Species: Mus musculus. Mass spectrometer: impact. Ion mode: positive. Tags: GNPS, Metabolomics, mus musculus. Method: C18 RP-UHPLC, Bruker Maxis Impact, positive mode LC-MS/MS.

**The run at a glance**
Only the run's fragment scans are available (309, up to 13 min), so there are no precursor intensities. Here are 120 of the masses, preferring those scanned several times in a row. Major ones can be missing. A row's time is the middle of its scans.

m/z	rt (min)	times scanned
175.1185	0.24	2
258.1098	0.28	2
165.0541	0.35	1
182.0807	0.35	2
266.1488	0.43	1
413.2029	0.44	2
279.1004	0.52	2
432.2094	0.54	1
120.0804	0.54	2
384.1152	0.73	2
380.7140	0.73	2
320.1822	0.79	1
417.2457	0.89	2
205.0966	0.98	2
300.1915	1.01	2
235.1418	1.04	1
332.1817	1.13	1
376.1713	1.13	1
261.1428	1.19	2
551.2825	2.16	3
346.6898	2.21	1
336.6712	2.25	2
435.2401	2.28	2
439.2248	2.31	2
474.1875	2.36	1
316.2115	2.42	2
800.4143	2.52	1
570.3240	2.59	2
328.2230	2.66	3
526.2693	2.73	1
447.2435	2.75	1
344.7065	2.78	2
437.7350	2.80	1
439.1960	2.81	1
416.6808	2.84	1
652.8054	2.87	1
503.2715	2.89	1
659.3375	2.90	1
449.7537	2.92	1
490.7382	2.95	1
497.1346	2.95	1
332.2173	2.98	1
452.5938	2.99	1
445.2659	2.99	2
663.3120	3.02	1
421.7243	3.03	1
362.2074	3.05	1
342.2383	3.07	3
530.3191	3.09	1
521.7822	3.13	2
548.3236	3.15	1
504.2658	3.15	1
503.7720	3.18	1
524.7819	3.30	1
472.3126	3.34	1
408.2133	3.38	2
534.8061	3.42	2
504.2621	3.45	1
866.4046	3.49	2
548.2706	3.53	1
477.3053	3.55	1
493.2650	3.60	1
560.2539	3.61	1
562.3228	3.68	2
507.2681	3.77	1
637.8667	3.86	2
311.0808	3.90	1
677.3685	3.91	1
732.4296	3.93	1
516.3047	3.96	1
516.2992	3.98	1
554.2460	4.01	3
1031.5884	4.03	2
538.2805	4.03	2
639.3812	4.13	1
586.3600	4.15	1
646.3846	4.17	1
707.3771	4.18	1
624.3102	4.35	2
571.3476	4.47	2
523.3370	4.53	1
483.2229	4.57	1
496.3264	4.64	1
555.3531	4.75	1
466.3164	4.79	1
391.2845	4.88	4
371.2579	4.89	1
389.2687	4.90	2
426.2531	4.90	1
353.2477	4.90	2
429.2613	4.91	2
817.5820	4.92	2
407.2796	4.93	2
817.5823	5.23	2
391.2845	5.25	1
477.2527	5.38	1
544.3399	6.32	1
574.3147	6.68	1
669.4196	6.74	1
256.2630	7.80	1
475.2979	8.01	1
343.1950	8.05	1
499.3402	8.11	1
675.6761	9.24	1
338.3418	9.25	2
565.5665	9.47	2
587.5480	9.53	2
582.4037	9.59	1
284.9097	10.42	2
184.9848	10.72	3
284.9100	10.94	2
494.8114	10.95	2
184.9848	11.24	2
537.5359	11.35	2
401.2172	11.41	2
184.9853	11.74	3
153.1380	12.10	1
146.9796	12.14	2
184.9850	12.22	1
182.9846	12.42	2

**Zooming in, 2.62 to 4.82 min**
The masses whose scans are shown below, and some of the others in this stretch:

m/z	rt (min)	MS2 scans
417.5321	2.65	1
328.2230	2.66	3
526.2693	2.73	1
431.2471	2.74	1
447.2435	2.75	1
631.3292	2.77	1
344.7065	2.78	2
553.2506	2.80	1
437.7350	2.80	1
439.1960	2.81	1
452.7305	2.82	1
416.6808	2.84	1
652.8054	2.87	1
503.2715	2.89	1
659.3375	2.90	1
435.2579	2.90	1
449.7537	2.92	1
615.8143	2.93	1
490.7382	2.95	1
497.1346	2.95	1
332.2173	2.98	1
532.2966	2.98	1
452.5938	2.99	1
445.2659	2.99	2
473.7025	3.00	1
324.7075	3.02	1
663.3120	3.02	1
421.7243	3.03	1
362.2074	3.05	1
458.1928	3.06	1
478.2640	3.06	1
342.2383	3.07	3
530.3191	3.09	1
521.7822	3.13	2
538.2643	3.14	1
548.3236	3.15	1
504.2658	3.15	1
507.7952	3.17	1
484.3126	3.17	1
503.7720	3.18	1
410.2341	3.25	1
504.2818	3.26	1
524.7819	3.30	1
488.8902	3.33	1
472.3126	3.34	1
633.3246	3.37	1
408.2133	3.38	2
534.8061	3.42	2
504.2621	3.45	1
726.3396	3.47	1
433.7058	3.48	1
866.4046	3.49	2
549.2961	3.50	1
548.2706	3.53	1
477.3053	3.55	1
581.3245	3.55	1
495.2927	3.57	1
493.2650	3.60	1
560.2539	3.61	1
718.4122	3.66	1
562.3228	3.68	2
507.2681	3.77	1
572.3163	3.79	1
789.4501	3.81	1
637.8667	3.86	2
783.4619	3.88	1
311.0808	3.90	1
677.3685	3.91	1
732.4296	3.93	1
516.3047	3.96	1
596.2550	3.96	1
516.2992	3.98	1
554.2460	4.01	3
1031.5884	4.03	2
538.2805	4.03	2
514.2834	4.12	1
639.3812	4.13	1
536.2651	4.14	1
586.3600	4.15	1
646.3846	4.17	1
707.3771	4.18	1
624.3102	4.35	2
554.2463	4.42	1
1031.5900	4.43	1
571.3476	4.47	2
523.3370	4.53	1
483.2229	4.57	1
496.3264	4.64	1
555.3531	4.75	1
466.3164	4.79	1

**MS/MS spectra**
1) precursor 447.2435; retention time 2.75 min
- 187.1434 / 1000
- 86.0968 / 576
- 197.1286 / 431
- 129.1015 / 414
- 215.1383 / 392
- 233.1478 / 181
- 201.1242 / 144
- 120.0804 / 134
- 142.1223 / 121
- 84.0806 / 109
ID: Likely formula C19H34N4O8 ([M+H]+, ion C19H35N4O8+). This scan alone may not settle the call.
Peaks:
84.0806 C5H10N+
86.0968 C5H12N+
129.1015 C6H13N2O+
142.1223 C8H16NO+
187.1434 C9H19N2O2+
197.1286 C10H17N2O2+
215.1383 C10H19N2O3+
233.1478 C10H21N2O4+

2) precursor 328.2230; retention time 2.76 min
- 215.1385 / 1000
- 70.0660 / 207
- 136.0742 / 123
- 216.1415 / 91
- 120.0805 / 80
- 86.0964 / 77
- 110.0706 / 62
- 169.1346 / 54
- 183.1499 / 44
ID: Likely formula C16H29N3O4 ([M+H]+, ion C16H30N3O4+).
Peaks:
86.0964 C5H12N+
110.0706 C5H8N3+
136.0742 C8H10NO+
215.1385 C10H19N2O3+
Candidates for C16H29N3O4 [M+H]+, with the chance of each:
Leu-Pro-Val, CC(C)CC(N)C(=O)N1CCCC1C(=O)NC(C(=O)O)C(C)C 0.27
Ile-Pro-Val, CCC(C)C(N)C(=O)N1CCCC1C(=O)NC(C(=O)O)C(C)C 0.23
something else 0.50

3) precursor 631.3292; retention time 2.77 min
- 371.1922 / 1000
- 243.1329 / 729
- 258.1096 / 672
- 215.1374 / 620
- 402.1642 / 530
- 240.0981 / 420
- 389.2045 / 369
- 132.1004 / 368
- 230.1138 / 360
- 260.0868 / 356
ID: No annotation.

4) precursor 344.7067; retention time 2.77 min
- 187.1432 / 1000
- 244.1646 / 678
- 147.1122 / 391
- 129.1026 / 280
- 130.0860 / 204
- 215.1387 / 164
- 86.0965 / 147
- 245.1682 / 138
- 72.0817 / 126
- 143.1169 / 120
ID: By mass alone: 130.0860 C6H12NO2+, 86.0965 C5H12N+.

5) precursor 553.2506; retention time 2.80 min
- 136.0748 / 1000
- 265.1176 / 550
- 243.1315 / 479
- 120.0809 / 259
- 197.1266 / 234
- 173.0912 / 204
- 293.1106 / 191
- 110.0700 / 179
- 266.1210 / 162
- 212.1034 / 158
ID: Ion formula probably C25H37N4O10+.
Peaks:
110.0700 C5H8N3+
136.0748 C8H10NO+
173.0912 C7H13N2O3+
212.1034 C11H16O4+•
265.1176 C13H17N2O4+
Candidates for C25H36N4O10 [M+H]+, with the chance of each:
CCC(C)C(NC(=O)C(CCC(=O)O)NC(=O)C(CCC(=O)O)NC(=O)C(N)Cc1ccc(O)cc1)C(=O)O 0.15
something else 0.85

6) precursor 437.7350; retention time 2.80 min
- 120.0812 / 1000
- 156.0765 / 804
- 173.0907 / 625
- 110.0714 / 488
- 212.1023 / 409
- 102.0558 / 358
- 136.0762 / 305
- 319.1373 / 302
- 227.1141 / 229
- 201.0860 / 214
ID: By mass alone: 156.0765 C6H10N3O2+.

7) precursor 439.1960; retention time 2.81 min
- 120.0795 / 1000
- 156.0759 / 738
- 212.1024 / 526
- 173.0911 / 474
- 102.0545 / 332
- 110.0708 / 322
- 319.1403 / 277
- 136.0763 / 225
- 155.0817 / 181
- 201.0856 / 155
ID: By mass alone: 173.0911 C7H13N2O3+, 156.0759 C6H10N3O2+, 110.0708 C5H8N3+, 102.0545 C4H8NO2+.

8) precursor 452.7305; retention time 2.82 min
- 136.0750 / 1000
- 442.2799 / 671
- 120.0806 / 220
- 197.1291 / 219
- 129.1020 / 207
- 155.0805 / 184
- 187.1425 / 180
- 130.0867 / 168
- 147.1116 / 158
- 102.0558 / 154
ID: By mass alone: 136.0750 C8H10NO+, 129.1020 C6H13N2O+.

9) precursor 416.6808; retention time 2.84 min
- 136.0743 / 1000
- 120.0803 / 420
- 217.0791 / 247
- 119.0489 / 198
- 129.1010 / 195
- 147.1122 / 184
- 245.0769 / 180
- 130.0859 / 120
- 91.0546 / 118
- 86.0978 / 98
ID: By mass alone: 147.1122 C6H15N2O2+, 130.0859 C6H12NO2+.

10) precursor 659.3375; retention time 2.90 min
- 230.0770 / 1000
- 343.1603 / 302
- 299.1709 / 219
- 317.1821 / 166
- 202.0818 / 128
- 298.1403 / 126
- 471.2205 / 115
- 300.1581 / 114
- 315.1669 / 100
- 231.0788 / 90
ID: Not annotated.

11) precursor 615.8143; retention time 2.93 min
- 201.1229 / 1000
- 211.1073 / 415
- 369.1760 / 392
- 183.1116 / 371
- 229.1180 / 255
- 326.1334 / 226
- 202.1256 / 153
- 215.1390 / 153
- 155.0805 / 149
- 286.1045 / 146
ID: No annotation.

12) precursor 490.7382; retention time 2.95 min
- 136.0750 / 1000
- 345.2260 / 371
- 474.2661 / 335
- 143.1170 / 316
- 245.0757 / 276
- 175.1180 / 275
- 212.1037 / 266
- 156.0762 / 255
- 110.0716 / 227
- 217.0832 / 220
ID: By mass alone: 156.0762 C6H10N3O2+, 136.0750 C8H10NO+.

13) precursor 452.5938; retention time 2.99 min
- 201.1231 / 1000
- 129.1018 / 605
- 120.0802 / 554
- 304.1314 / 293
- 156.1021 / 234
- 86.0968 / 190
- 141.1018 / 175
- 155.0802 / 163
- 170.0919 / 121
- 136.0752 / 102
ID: By mass alone: 170.0919 C7H12N3O2+, 141.1018 C7H13N2O+, 136.0752 C8H10NO+, 129.1018 C6H13N2O+, 86.0968 C5H12N+.

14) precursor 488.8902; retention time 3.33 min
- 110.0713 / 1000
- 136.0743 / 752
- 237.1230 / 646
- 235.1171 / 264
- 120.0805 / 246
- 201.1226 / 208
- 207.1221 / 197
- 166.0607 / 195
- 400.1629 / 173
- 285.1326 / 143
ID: No confident match or formula.

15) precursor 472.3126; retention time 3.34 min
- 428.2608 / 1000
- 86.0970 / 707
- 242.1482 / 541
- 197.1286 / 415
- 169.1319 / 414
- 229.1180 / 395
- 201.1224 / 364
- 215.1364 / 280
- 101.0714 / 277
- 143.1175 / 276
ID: Likely formula C22H41N5O6 ([M+H]+, ion C22H42N5O6+).
Peaks:
86.0970 C5H12N+
101.0714 C4H9N2O+
143.1175 C7H15N2O+
197.1286 C10H17N2O2+
201.1224 C9H17N2O3+
229.1180 C10H17N2O4+
242.1482 C11H20N3O3+
428.2608 C20H36N4O6+•

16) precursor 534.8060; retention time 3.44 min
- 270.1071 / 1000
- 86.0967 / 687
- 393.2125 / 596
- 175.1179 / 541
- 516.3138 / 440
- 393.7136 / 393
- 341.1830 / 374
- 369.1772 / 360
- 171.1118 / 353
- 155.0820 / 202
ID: By mass alone: 86.0967 C5H12N+.

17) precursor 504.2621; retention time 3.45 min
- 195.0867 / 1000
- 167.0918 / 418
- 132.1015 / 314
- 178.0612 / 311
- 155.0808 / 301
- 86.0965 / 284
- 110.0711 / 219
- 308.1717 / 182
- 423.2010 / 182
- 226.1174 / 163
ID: By mass alone: 155.0808 C7H11N2O2+, 132.1015 C6H14NO2+, 110.0711 C5H8N3+, 86.0965 C5H12N+.

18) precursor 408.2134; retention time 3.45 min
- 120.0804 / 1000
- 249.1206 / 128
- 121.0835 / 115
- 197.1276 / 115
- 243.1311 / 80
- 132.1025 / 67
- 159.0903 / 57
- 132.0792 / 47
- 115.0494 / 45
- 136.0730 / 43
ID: Tentatively Phe-Ile-Glu, CCC(C)C(NC(=O)C(N)Cc1ccccc1)C(=O)NC(CCC(=O)O)C(=O)O or a related isomer (C20H29N3O6, [M+H]+).
Peaks:
115.0494 C4H7N2O2+
159.0903 C10H11N2+
197.1276 C10H17N2O2+

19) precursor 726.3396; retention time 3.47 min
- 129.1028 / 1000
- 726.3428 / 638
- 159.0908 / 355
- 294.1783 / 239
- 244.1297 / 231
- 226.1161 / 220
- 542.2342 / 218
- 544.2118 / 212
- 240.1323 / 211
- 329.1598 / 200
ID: By mass alone: 159.0908 C10H11N2+.

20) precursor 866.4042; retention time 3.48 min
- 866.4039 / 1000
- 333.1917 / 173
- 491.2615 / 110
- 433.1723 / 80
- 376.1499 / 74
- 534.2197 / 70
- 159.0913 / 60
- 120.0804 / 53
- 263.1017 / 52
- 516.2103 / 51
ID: Ion formula probably C41H56N9O12+.
Peaks:
159.0913 C10H11N2+
263.1017 C13H15N2O4+
333.1917 C17H25N4O3+
433.1723 C21H21N8O3+
866.4039 precursor

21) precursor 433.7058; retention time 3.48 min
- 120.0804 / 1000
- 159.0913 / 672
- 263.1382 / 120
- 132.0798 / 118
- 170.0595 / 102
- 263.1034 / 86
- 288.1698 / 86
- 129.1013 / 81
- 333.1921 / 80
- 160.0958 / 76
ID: By mass alone: 159.0913 C10H11N2+, 132.0798 C9H10N+.

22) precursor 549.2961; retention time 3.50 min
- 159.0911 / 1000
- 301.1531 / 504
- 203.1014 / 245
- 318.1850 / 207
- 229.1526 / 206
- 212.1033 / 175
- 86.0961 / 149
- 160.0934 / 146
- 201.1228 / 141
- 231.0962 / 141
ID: By mass alone: 159.0911 C10H11N2+, 86.0961 C5H12N+.

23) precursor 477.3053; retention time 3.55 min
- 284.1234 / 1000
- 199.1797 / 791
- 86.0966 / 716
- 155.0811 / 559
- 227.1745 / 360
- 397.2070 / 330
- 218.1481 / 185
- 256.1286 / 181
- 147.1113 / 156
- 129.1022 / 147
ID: By mass alone: 155.0811 C7H11N2O2+, 129.1022 C6H13N2O+, 86.0966 C5H12N+. Candidate ion formulas, none certain: C25H41N4O5+ 0.11.

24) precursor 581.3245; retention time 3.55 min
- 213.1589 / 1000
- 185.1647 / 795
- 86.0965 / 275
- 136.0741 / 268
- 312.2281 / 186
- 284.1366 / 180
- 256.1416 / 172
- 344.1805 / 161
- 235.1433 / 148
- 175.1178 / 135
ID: By mass alone: 86.0965 C5H12N+.

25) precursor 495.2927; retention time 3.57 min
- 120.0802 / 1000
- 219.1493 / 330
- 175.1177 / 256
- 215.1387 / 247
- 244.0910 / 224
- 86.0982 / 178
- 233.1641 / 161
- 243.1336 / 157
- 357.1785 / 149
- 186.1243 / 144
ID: Not annotated.

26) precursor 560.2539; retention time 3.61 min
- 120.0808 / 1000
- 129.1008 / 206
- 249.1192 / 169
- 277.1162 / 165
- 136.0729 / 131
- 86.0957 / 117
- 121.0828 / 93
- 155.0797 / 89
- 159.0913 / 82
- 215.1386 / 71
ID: By mass alone: 159.0913 C10H11N2+, 86.0957 C5H12N+.

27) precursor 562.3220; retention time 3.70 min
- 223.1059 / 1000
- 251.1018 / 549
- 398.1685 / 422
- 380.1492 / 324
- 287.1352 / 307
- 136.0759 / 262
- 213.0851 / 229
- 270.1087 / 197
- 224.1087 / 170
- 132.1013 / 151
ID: Likely formula C28H43N5O7 ([M+H]+, ion C28H44N5O7+). This scan alone may not settle the call.
Peaks:
132.1013 C6H14NO2+
136.0759 C8H10NO+
213.0851 C7H11N5O3+•
251.1018 C12H15N2O4+
270.1087 C13H18O6+•

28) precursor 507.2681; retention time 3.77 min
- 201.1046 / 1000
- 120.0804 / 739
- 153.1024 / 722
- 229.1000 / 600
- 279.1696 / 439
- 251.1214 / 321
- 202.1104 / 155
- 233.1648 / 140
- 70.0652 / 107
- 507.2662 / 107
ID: By mass alone: 153.1024 C8H13N2O+, 70.0652 C4H8N+.

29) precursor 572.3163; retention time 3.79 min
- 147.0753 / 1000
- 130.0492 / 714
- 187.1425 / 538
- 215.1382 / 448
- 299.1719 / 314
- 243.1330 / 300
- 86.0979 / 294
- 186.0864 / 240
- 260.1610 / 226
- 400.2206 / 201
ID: By mass alone: 147.0753 C5H11N2O3+, 130.0492 C5H8NO3+.

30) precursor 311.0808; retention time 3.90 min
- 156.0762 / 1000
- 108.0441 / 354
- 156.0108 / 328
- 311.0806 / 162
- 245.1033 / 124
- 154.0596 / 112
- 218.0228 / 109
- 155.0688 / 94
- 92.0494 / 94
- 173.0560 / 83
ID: [M+H]+ of C12H14N4O4S, probably Sulfadimethoxine, COc1cc(NS(=O)(=O)c2ccc(N)cc2)nc(OC)n1. Likely class: Benzene and substituted derivatives.
Peaks:
92.0494 C6H6N+ (piece *c1ccc(N)cc1)
108.0441 C6H6NO+
154.0596 C6H8N3O2+ (piece *Nc1cc(OC)nc(OC)n1)
156.0108 C6H6NO2S+ (piece *S(=O)(=O)c1ccc(N)cc1)
156.0762 C6H10N3O2+ (piece *Nc1cc(OC)nc(OC)n1)
173.0560 C6H9N2O4+
218.0228 C6H8N3O4S+ (piece *S(=O)(=O)Nc1cc(OC)nc(OC)n1)
245.1033 C12H13N4O2+ (loss of H2O2S)
311.0806 precursor
Candidates for C12H14N4O4S [M+H]+, with the chance of each:
Sulfadimethoxine, COc1cc(NS(=O)(=O)c2ccc(N)cc2)nc(OC)n1 0.79
sulphamoprine, COc1cc(OC)nc(NS(=O)(=O)c2ccc(N)cc2)n1 0.09
Sulfadoxine, COc1ncnc(NS(=O)(=O)c2ccc(N)cc2)c1OC 0.05
something else 0.07

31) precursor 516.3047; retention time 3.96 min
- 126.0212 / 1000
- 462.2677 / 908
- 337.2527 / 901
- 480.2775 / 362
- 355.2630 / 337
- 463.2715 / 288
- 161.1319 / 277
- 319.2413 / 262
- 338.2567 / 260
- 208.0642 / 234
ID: By mass alone: 161.1319 C12H17+.

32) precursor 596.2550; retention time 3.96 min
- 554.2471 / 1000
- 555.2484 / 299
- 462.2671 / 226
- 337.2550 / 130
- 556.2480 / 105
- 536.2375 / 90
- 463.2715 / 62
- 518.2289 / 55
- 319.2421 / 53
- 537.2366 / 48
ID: The ion is C26H46NO10S2+. This scan alone may not settle the call.

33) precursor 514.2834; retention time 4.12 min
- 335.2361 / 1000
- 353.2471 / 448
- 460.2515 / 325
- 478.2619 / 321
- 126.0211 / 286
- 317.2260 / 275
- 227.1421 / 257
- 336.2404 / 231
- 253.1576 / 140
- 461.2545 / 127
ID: [M+H]+ of C26H43NO7S, probably 7-oxo-taurodeoxycholate, CC(CCC(=O)NCCS(=O)(=O)O)C1CCC2C3C(=O)CC4CC(O)CCC4(C)C3CC(O)C12C. Likely class: Steroids and steroid derivatives.
Peaks:
126.0211 C2H8NO3S+
227.1421 C16H19O+
253.1576 C18H21O+
317.2260 C24H29+
335.2361 C24H31O+
353.2471 C24H33O2+
460.2515 C26H38NO4S+ (loss of 3 H2O)
478.2619 C26H40NO5S+ (loss of 2 H2O)
Candidates for C26H43NO7S [M+H]+, with the chance of each:
7-oxo-taurodeoxycholate, CC(CCC(=O)NCCS(=O)(=O)O)C1CCC2C3C(=O)CC4CC(O)CCC4(C)C3CC(O)C12C 0.70
something else 0.30

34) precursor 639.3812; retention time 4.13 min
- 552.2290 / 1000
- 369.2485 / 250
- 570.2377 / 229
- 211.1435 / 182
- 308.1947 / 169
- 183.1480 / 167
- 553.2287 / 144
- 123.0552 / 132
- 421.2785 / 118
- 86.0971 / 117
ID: By mass alone: 123.0552 C6H7N2O+.

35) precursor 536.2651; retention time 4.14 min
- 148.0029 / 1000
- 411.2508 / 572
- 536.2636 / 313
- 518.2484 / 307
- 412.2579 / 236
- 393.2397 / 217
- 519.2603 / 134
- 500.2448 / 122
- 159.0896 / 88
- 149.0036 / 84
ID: Comes out with scan 33, and together they fit one molecule, C26H43NO7S, as [M+H]+ there and [M+Na]+ here. Without that clue: Tentatively CC(CCC(=O)NCCS(=O)(=O)O)C1CCC2C3C(O)CC4CC(O)CCC4(C)C3CC(=O)C12C or a related isomer (C26H43NO7S, [M+Na]+).
Peaks:
412.2579 C24H37NaO4+•
519.2603 C26H42NNaO6S+•
536.2636 precursor

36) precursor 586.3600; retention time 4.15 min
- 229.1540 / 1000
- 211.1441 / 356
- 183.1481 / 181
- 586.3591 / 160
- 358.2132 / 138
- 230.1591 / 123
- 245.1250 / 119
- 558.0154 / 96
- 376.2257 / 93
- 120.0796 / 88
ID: Likely formula C31H47N5O6 ([M+H]+, ion C31H48N5O6+).
Peaks:
183.1481 C10H19N2O+
211.1441 C11H19N2O2+
229.1540 C11H21N2O3+
358.2132 C22H30O4+•
376.2257 C25H30NO2+
586.3591 precursor

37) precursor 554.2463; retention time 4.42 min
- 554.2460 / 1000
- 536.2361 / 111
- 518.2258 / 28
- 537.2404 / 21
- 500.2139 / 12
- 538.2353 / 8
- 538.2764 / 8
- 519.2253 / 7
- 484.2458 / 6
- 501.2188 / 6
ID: Mass differences fit 3 H2O to 500.2139. Candidate ion formulas, none certain: C27H37N3NaO8+ 0.46.

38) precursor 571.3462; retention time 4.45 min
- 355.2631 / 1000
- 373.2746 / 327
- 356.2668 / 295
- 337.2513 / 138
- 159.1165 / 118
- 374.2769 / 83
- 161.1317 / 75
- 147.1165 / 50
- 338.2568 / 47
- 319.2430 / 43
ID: Likely formula C30H50O10 ([M+H]+, ion C30H51O10+). Some main peaks are unassigned, so the spectrum may be mixed.

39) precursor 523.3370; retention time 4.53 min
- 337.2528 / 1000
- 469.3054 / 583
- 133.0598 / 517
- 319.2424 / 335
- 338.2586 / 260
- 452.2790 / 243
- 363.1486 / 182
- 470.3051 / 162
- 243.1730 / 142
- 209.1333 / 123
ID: The ion is C28H47N2O7+. This scan alone may not settle the call.

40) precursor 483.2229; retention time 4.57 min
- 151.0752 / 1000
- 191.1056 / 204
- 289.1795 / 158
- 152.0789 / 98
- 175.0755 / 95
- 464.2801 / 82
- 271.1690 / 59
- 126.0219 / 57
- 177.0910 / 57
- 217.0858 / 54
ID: Likely formula C24H34O10 ([M+H]+, ion C24H35O10+).
Peaks:
151.0752 C9H11O2+
175.0755 C11H11O2+
177.0910 C11H13O2+
191.1056 C12H15O2+
217.0858 C13H13O3+
271.1690 C18H23O2+
289.1795 C18H25O3+

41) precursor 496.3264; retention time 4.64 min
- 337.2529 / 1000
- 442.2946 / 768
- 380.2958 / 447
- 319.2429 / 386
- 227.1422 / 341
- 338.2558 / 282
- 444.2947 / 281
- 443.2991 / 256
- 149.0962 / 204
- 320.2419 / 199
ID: The ion is C27H46NO7+.

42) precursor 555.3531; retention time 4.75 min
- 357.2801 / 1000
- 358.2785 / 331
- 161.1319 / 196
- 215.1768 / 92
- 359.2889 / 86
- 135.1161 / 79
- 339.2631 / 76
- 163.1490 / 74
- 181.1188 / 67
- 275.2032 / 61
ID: By mass alone: 161.1319 C12H17+, 135.1161 C10H15+.

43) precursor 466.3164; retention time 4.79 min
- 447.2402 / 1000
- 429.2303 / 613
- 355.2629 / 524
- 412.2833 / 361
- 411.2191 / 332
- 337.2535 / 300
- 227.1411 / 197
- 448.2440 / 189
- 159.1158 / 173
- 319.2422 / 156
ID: The ion is C26H44NO6+.

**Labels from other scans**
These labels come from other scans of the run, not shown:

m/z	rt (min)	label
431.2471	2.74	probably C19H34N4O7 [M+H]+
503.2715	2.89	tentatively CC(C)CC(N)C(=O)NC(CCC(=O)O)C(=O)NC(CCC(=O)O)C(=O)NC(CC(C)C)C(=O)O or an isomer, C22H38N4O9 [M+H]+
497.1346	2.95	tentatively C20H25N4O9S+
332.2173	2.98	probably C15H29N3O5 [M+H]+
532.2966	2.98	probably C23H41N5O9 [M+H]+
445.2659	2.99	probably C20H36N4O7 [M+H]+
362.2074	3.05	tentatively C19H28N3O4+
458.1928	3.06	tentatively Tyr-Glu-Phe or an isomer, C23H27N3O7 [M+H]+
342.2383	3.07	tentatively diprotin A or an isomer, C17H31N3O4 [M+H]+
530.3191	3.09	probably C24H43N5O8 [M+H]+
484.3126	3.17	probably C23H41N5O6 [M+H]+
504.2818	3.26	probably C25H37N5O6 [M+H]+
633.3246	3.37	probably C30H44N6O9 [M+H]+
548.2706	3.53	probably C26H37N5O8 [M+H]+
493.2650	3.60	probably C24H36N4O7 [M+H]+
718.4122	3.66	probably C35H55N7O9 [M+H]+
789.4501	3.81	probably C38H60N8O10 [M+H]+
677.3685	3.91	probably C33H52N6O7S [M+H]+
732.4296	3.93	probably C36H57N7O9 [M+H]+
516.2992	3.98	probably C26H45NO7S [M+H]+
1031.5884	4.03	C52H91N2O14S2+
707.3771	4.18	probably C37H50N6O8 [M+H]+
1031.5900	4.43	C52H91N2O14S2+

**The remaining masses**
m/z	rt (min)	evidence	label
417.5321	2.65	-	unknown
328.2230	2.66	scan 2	probably C16H29N3O4 [M+H]+
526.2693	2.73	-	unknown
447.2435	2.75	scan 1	probably C19H34N4O8 [M+H]+
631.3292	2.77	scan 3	unknown
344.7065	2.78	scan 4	unknown
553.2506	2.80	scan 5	tentatively C25H37N4O10+
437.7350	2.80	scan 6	unknown
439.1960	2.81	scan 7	unknown
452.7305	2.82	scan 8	unknown
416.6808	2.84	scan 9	unknown
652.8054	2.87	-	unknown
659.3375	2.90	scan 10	unknown
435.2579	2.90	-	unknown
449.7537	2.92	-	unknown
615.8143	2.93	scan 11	unknown
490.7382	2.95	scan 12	unknown
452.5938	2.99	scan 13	unknown
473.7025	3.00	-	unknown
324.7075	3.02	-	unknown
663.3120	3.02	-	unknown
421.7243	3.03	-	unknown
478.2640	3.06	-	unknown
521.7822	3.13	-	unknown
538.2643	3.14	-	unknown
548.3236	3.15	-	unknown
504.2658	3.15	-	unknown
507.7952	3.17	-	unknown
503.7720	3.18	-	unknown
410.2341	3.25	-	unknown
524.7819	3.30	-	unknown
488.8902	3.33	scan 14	unknown
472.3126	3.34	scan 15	probably C22H41N5O6 [M+H]+
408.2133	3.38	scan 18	tentatively Phe-Ile-Glu or an isomer, C20H29N3O6 [M+H]+
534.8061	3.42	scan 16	unknown
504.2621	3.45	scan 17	unknown
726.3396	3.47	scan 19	unknown
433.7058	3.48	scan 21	unknown
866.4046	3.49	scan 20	tentatively C41H56N9O12+
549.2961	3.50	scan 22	unknown
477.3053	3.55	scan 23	unknown
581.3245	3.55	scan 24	unknown
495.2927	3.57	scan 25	unknown
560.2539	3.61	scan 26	unknown
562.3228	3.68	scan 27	probably C28H43N5O7 [M+H]+
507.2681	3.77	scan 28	unknown
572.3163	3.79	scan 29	unknown
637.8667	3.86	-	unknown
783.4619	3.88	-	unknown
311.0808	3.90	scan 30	likely Sulfadimethoxine, C12H14N4O4S [M+H]+, often an added standard
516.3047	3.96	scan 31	unknown
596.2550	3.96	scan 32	probably C26H46NO10S2+
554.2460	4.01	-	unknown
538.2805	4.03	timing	probably [M+Na]+ of the molecule that gives 516.2992 (C26H45NO7S)
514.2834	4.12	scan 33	likely 7-oxo-taurodeoxycholate, C26H43NO7S [M+H]+
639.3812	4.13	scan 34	unknown
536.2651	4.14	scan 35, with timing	tentatively CC(CCC(=O)NCCS(=O)(=O)O)C1CCC2C3C(O)CC4CC(O)CCC4(C)C3CC(=O)C12C or an isomer, C26H43NO7S [M+Na]+, though it may just be [M+Na]+ of the molecule that gives 514.2834 (likely 7-oxo-taurodeoxycholate)
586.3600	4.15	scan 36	probably C31H47N5O6 [M+H]+
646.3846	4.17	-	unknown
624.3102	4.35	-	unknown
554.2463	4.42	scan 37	unknown
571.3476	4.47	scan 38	probably C30H50O10 [M+H]+ (the spectrum may be mixed)
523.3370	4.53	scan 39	probably C28H47N2O7+
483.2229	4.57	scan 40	probably C24H34O10 [M+H]+
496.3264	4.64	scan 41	probably C27H46NO7+
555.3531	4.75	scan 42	unknown
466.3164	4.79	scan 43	probably C26H44NO6+

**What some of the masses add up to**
- At 3.98 min, 2 masses probably come from one molecule, C26H45NO7S: 516.2992 [M+H]+ and 538.2805 [M+Na]+.